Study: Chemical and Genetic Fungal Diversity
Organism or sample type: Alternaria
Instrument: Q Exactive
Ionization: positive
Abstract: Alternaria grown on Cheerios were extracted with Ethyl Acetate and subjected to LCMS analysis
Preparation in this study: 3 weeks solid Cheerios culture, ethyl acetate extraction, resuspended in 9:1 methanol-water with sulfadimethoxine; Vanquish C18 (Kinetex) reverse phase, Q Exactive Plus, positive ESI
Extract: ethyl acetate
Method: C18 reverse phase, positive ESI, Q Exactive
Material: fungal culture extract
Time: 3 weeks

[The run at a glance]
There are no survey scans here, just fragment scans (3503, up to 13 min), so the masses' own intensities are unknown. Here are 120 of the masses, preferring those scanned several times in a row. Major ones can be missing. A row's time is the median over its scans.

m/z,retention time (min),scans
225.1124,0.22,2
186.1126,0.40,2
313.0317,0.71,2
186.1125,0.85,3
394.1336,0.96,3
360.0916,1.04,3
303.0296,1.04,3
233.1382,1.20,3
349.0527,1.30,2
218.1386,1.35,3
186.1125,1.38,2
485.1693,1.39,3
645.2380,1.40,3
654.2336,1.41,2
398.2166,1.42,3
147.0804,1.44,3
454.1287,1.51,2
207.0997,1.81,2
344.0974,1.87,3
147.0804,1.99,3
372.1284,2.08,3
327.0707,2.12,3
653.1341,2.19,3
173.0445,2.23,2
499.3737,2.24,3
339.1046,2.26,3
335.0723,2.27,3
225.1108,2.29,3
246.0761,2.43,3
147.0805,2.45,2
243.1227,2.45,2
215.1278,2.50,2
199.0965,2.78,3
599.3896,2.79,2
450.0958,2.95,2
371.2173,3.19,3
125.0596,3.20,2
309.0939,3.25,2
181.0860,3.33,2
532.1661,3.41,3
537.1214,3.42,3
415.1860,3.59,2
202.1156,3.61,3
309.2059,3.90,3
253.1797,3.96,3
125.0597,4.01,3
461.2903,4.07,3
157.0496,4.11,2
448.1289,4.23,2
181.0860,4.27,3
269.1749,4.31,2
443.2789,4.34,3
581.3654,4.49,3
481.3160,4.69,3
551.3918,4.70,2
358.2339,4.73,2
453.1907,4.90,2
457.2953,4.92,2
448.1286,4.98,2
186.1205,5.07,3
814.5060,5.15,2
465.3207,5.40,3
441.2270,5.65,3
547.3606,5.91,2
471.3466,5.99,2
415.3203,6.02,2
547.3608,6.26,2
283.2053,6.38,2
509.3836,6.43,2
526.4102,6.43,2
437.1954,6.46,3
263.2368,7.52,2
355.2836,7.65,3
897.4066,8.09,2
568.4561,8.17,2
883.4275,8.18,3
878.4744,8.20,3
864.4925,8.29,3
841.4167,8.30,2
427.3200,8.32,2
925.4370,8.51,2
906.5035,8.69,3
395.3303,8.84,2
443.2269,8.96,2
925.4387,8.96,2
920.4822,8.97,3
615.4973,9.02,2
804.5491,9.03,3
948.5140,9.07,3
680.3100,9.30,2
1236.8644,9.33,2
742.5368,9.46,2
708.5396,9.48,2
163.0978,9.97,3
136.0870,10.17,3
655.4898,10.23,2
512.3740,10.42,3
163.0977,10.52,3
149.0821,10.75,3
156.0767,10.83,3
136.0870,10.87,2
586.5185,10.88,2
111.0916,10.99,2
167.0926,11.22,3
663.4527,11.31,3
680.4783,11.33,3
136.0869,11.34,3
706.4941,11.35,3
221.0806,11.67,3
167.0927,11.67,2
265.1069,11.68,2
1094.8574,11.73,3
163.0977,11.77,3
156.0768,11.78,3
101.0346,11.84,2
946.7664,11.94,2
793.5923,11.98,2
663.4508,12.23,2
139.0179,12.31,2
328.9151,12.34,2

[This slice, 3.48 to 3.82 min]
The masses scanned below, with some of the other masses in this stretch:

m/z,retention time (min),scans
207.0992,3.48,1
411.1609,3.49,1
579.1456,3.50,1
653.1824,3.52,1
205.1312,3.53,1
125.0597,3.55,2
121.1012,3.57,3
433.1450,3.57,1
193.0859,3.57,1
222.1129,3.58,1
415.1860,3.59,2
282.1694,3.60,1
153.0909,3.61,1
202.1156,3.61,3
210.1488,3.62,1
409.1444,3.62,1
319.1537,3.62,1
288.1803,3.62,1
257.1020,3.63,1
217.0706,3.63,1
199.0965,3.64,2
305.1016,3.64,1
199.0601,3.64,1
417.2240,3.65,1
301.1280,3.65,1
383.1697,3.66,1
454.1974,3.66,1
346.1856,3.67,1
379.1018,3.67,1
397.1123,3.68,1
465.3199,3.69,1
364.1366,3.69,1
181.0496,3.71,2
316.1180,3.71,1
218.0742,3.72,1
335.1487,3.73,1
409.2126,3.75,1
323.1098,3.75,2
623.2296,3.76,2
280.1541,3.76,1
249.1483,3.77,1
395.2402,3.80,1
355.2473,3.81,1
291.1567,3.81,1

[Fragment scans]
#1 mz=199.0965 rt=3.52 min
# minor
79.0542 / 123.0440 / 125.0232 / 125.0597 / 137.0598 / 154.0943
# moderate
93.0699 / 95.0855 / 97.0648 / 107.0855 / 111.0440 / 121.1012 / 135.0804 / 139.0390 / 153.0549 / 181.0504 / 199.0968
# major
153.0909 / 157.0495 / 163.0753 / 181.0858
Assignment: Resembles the [M+H]+ spectrum of Frequentin (CCCC=CC=CC1CC(O)C(O)C(=O)C1C=O, m/z 253.1434); the precursor differs by -C4H6. Formula C10H14O4, [M+H]+. The link is tentative.
Fragment ions:
  199.0968 precursor
  181.0858 C10H13O3+ loss of H2O
  163.0753 C10H11O2+ loss of 2 H2O
  157.0495 C7H9O4+ loss of C3H6
  153.0909 C9H13O2+ loss of CH2O2
  139.0390 C7H7O3+ loss of C3H8O
  135.0804 C9H11O+ loss of CH2O2 + H2O
  125.0597 C7H9O2+ loss of C3H6O2
  123.0440 C7H7O2+ loss of C3H8O2
  111.0440 C6H7O2+ loss of C4H8O2
  107.0855 C8H11+ loss of C2H4O4
  93.0699 C7H9+
  79.0542 C6H7+

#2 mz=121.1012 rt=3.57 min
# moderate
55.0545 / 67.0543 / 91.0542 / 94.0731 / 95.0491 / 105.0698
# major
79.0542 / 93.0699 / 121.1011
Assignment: The ion is C9H13+.
Fragment ions:
  105.0698 C8H9+ loss of CH4
  93.0699 C7H9+ loss of C2H4
  91.0542 C7H7+ loss of C2H6
  79.0542 C6H7+ loss of C3H6
  67.0543 C5H7+ loss of C4H6
  55.0545 C4H7+ loss of C5H6

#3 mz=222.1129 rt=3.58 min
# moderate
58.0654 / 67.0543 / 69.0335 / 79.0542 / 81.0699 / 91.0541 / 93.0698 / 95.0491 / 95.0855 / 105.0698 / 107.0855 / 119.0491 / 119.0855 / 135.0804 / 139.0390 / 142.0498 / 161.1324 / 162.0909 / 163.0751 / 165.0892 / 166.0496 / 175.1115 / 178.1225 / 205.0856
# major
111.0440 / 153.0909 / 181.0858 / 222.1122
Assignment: The ion is C12H16NO3+.
Fragment ions:
  222.1122 precursor
  205.0856 C12H13O3+ loss of NH3
  181.0858 C10H13O3+ loss of C2H3N
  178.1225 C11H16NO+ loss of CO2
  166.0496 C8H8NO3+ loss of C4H8
  163.0751 C10H11O2+ loss of C2H5NO
  162.0909 C10H12NO+ loss of C2H4O2
  153.0909 C9H13O2+ loss of C3H3NO
  142.0498 C6H8NO3+ loss of C6H8
  139.0390 C7H7O3+ loss of C5H9N
  135.0804 C9H11O+ loss of C3H5NO2
  119.0855 C9H11+
  119.0491 C8H7O+
  111.0440 C6H7O2+
  107.0855 C8H11+
  105.0698 C8H9+
  95.0855 C7H11+
  95.0491 C6H7O+
  93.0698 C7H9+
  91.0541 C7H7+
  81.0699 C6H9+
  79.0542 C6H7+
  69.0335 C4H5O+
  67.0543 C5H7+
  58.0654 C3H8N+

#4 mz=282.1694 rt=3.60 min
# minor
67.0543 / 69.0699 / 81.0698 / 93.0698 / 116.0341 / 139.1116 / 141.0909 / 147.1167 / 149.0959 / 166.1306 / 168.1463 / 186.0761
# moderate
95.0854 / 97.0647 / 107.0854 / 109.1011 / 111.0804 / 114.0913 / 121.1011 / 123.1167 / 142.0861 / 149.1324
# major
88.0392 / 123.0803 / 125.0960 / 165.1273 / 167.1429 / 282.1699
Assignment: The ion is C15H24NO4+. Likely class: Carboxylic acids and derivatives.
Fragment ions:
  282.1699 precursor
  167.1429 C11H19O+
  165.1273 C11H17O+
  149.1324 C11H17+
  147.1167 C11H15+
  142.0861 C7H12NO2+
  125.0960 C8H13O+
  123.1167 C9H15+
  123.0803 C8H11O+
  116.0341 C4H6NO3+
  114.0913 C6H12NO+
  111.0804 C7H11O+
  109.1011 C8H13+
  107.0854 C8H11+
  97.0647 C6H9O+
  95.0854 C7H11+
  88.0392 C3H6NO2+
  81.0698 C6H9+
  69.0699 C5H9+

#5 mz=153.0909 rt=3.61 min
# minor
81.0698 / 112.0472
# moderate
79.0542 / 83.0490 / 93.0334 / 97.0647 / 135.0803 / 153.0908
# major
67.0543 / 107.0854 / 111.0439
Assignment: The ion is C9H13O2+.
Fragment ions:
  153.0908 precursor
  135.0803 C9H11O+ loss of H2O
  111.0439 C6H7O2+ loss of C3H6
  107.0854 C8H11+ loss of CH2O2
  97.0647 C6H9O+ loss of C3H4O
  93.0334 C6H5O+ loss of C3H8O
  83.0490 C5H7O+ loss of C4H6O
  81.0698 C6H9+ loss of C3H4O2
  79.0542 C6H7+ loss of C3H6O2
  67.0543 C5H7+ loss of C4H6O2

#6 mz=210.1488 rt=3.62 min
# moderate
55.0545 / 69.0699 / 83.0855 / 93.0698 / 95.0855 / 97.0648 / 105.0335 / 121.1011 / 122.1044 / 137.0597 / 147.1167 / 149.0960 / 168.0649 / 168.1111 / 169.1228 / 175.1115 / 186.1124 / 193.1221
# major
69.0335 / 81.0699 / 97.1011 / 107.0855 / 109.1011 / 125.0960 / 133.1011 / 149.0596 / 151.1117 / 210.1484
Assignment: Tentative composition C12H20NO2+.
Fragment ions:
  210.1484 precursor
  193.1221 C12H17O2+ loss of NH3
  175.1115 C12H15O+ loss of H2O + NH3
  169.1228 C10H17O2+ loss of C2H3N
  151.1117 C10H15O+ loss of C2H5NO
  149.0960 C10H13O+ loss of C2H7NO
  147.1167 C11H15+ loss of CH5NO2
  137.0597 C8H9O2+ loss of C4H11N
  133.1011 C10H13+ loss of C2H7NO2
  125.0960 C8H13O+ loss of C4H7NO
  109.1011 C8H13+
  107.0855 C8H11+
  105.0335 C7H5O+
  97.1011 C7H13+
  97.0648 C6H9O+
  95.0855 C7H11+
  93.0698 C7H9+
  83.0855 C6H11+
  81.0699 C6H9+
  69.0699 C5H9+
  69.0335 C4H5O+
  55.0545 C4H7+

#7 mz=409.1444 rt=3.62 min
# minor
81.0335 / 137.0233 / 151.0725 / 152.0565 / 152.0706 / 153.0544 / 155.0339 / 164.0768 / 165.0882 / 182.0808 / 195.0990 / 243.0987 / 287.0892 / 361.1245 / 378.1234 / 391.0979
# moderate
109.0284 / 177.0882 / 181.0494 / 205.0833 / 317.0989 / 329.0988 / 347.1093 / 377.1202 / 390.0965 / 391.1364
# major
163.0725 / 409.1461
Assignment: Low-mass fragments fit 153.0544 C8H9O3+, 109.0284 C6H5O2+, 81.0335 C5H5O+.

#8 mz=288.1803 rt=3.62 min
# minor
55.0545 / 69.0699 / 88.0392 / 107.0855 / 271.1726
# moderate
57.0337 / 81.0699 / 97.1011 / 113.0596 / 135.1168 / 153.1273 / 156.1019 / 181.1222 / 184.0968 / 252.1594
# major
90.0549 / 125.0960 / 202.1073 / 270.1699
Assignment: C14H26NO5+; most likely C14H25NO5 as [M+H]+. No structure assigned. Likely class: Carboxylic acids and derivatives.
Fragment ions:
  270.1699 C14H24NO4+ loss of H2O
  252.1594 C14H22NO3+ loss of 2 H2O
  202.1073 C9H16NO4+ loss of C5H10O
  184.0968 C9H14NO3+
  181.1222 C11H17O2+
  156.1019 C8H14NO2+
  153.1273 C10H17O+
  135.1168 C10H15+
  125.0960 C8H13O+
  113.0596 C6H9O2+
  107.0855 C8H11+
  97.1011 C7H13+
  90.0549 C3H8NO2+
  88.0392 C3H6NO2+
  81.0699 C6H9+
  57.0337 C3H5O+
  55.0545 C4H7+

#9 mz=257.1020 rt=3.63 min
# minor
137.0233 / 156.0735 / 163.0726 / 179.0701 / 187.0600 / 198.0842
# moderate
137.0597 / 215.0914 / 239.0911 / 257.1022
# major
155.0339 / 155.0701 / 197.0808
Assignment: C12H17O6+; most likely C12H16O6 as [M+H]+. No structure assigned.
Fragment ions:
  257.1022 precursor
  239.0911 C12H15O5+ loss of H2O
  215.0914 C10H15O5+ loss of C2H2O
  197.0808 C10H13O4+ loss of C2H4O2
  187.0600 C8H11O5+ loss of C4H6O
  179.0701 C10H11O3+ loss of C2H6O3
  155.0701 C8H11O3+
  155.0339 C7H7O4+
  137.0597 C8H9O2+

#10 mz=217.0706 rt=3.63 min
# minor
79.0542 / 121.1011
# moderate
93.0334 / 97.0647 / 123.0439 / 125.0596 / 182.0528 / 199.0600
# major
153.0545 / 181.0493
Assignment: C9H13O6+; most likely C9H12O6 as [M+H]+. No structure assigned.
Fragment ions:
  199.0600 C9H11O5+ loss of H2O
  181.0493 C9H9O4+ loss of 2 H2O
  153.0545 C8H9O3+ loss of CH2O2 + H2O
  125.0596 C7H9O2+ loss of C2H4O4
  123.0439 C7H7O2+ loss of C2H6O4
  97.0647 C6H9O+
  93.0334 C6H5O+

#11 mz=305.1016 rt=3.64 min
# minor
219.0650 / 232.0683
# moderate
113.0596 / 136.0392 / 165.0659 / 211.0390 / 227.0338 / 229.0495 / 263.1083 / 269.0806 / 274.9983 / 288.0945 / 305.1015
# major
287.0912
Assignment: C16H17O6+; most likely C16H16O6 as [M+H]+. No structure assigned.
Fragment ions:
  305.1015 precursor
  287.0912 C16H15O5+ loss of H2O
  269.0806 C16H13O4+ loss of 2 H2O
  229.0495 C13H9O4+ loss of C3H8O2
  227.0338 C13H7O4+
  211.0390 C13H7O3+
  113.0596 C6H9O2+

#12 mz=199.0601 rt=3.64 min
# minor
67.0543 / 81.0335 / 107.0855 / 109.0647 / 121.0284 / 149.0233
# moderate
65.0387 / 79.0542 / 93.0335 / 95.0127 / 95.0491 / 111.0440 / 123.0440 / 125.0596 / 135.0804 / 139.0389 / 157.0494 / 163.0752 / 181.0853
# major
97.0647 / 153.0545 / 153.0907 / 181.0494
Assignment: Elutes with scan 10, and the two masses fit one molecule, C9H12O6, as [M+H]+ there and [M+H-H2O]+ here. The ion is then C9H11O5+.
Fragment ions:
  181.0494 C9H9O4+ loss of H2O
  157.0494 C7H9O4+ loss of C2H2O
  153.0545 C8H9O3+ loss of CH2O2
  139.0389 C7H7O3+ loss of C2H4O2
  125.0596 C7H9O2+ loss of C2H2O3
  123.0440 C7H7O2+ loss of C2H4O3
  121.0284 C7H5O2+ loss of C2H6O3
  111.0440 C6H7O2+ loss of C3H4O3
  97.0647 C6H9O+
  95.0491 C6H7O+
  95.0127 C5H3O2+
  93.0335 C6H5O+
  81.0335 C5H5O+
  79.0542 C6H7+
  67.0543 C5H7+
  65.0387 C5H5+

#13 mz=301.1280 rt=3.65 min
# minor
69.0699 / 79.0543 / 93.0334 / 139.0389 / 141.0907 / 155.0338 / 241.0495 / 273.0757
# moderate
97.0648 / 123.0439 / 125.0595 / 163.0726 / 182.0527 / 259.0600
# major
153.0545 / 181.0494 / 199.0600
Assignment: Tentative composition C14H21O7+.
Fragment ions:
  199.0600 C9H11O5+
  181.0494 C9H9O4+
  153.0545 C8H9O3+
  125.0595 C7H9O2+
  123.0439 C7H7O2+
  97.0648 C6H9O+
  93.0334 C6H5O+

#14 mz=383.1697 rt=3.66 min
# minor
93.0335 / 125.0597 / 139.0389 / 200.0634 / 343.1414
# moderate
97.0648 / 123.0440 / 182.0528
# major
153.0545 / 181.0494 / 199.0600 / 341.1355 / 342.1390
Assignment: Tentative composition C19H27O8+.
Fragment ions:
  199.0600 C9H11O5+
  181.0494 C9H9O4+
  153.0545 C8H9O3+
  125.0597 C7H9O2+
  123.0440 C7H7O2+
  97.0648 C6H9O+
  93.0335 C6H5O+

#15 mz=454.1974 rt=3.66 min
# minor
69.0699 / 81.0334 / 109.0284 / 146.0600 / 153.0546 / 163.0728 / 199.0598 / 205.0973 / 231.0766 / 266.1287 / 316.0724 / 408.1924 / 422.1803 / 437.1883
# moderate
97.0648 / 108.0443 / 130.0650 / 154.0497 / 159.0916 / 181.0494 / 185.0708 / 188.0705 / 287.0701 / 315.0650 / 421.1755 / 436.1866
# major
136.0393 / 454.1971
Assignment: Tentative composition C24H28N3O6+.
Fragment ions:
  454.1971 precursor
  436.1866 C24H26N3O5+ loss of H2O
  408.1924 C23H26N3O4+ loss of CH2O2
  266.1287 C16H16N3O+
  231.0766 C12H11N2O3+
  205.0973 C11H13N2O2+
  199.0598 C9H11O5+
  188.0705 C11H10NO2+
  185.0708 C11H9N2O+
  181.0494 C9H9O4+
  159.0916 C10H11N2+
  154.0497 C7H8NO3+
  153.0546 C8H9O3+
  146.0600 C9H8NO+
  136.0393 C7H6NO2+
  130.0650 C9H8N+
  109.0284 C6H5O2+
  108.0443 C6H6NO+
  97.0648 C6H9O+
  81.0334 C5H5O+
  69.0699 C5H9+

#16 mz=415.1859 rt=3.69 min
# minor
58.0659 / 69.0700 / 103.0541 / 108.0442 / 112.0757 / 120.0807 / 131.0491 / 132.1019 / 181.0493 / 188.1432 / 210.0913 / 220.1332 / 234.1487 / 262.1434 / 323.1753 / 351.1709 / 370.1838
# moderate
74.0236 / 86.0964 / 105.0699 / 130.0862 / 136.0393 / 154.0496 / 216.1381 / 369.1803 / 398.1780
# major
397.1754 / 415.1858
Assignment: C22H27N2O6+; most likely C22H26N2O6 as [M+H]+. No structure assigned.
Fragment ions:
  415.1858 precursor
  397.1754 C22H25N2O5+ loss of H2O
  369.1803 C21H25N2O4+ loss of CH2O2
  351.1709 C21H23N2O3+ loss of CH2O2 + H2O
  262.1434 C15H20NO3+
  234.1487 C14H20NO2+
  220.1332 C13H18NO2+
  216.1381 C14H18NO+
  210.0913 C14H12NO+
  181.0493 C9H9O4+
  154.0496 C7H8NO3+
  136.0393 C7H6NO2+
  132.1019 C6H14NO2+
  131.0491 C9H7O+
  130.0862 C6H12NO2+
  120.0807 C8H10N+
  112.0757 C6H10NO+
  108.0442 C6H6NO+
  105.0699 C8H9+
  103.0541 C8H7+
  86.0964 C5H12N+
  74.0236 C2H4NO2+
  69.0700 C5H9+
  58.0659 C3H8N+

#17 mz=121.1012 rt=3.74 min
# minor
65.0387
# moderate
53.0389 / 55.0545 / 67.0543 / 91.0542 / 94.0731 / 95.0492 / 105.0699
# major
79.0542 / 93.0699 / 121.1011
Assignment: The ion is C9H13+.
Fragment ions:
  105.0699 C8H9+ loss of CH4
  93.0699 C7H9+ loss of C2H4
  91.0542 C7H7+ loss of C2H6
  79.0542 C6H7+ loss of C3H6
  67.0543 C5H7+ loss of C4H6
  55.0545 C4H7+ loss of C5H6
  53.0389 C4H5+ loss of C5H8

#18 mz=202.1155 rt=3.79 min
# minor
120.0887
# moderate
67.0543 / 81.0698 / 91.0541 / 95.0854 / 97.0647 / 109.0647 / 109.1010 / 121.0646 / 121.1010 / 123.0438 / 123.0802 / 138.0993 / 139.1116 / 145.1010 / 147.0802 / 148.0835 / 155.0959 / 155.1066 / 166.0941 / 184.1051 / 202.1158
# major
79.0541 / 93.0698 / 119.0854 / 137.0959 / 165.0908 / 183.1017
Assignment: C10H17O4+; most likely C10H16O4 as [M+H]+. No structure assigned. What was isolated is the M+1 isotope of that ion.

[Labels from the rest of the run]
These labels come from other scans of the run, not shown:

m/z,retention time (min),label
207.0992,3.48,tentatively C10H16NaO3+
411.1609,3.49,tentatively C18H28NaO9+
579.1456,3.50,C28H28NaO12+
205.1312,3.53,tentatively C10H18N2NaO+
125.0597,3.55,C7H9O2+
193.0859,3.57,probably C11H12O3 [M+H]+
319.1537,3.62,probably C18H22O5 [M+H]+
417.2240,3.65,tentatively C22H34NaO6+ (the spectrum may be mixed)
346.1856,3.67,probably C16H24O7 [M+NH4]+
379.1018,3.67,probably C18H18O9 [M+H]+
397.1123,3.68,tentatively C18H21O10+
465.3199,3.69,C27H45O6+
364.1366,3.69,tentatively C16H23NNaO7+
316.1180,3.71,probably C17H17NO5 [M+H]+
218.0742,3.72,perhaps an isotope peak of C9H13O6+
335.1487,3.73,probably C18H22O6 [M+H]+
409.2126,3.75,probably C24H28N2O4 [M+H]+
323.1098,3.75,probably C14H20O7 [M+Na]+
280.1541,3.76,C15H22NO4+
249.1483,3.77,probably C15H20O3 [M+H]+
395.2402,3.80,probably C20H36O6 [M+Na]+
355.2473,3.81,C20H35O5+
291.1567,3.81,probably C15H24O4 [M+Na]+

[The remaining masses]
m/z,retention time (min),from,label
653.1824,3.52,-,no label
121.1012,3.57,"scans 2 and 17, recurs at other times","C9H13+ (perhaps background, or a peak's tail)"
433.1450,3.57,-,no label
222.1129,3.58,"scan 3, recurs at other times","C12H16NO3+ (perhaps background, or a peak's tail)"
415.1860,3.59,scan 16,probably C22H26N2O6 [M+H]+
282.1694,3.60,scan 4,C15H24NO4+
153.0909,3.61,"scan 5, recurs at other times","C9H13O2+ (perhaps background, or a peak's tail)"
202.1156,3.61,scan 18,perhaps an isotope peak of C10H17O4+
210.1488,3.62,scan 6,tentatively C12H20NO2+
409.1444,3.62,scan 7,no label
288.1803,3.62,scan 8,probably C14H25NO5 [M+H]+
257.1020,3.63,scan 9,probably C12H16O6 [M+H]+
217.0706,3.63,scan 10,probably C9H12O6 [M+H]+
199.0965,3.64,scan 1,probably C10H14O4 [M+H]+
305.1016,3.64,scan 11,probably C16H16O6 [M+H]+
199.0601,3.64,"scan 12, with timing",probably [M+H-H2O]+ of the molecule that gives 217.0706 (C9H12O6)
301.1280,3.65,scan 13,tentatively C14H21O7+
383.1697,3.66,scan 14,tentatively C19H27O8+
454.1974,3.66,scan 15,tentatively C24H28N3O6+
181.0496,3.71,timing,probably [M+H-2H2O]+ of the molecule that gives 217.0706 (C9H12O6)
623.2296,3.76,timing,probably [2M+Na]+ of the molecule that gives 323.1098 (C14H20O7)

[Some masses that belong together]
- At 3.63 min, 3 masses probably come from one molecule, C9H12O6: 217.0706 [M+H]+, 199.0601 [M+H-H2O]+ and 181.0496 [M+H-2H2O]+.
- At 3.75 min, 2 masses probably come from one molecule, C14H20O7: 323.1098 [M+Na]+ and 623.2296 [2M+Na]+.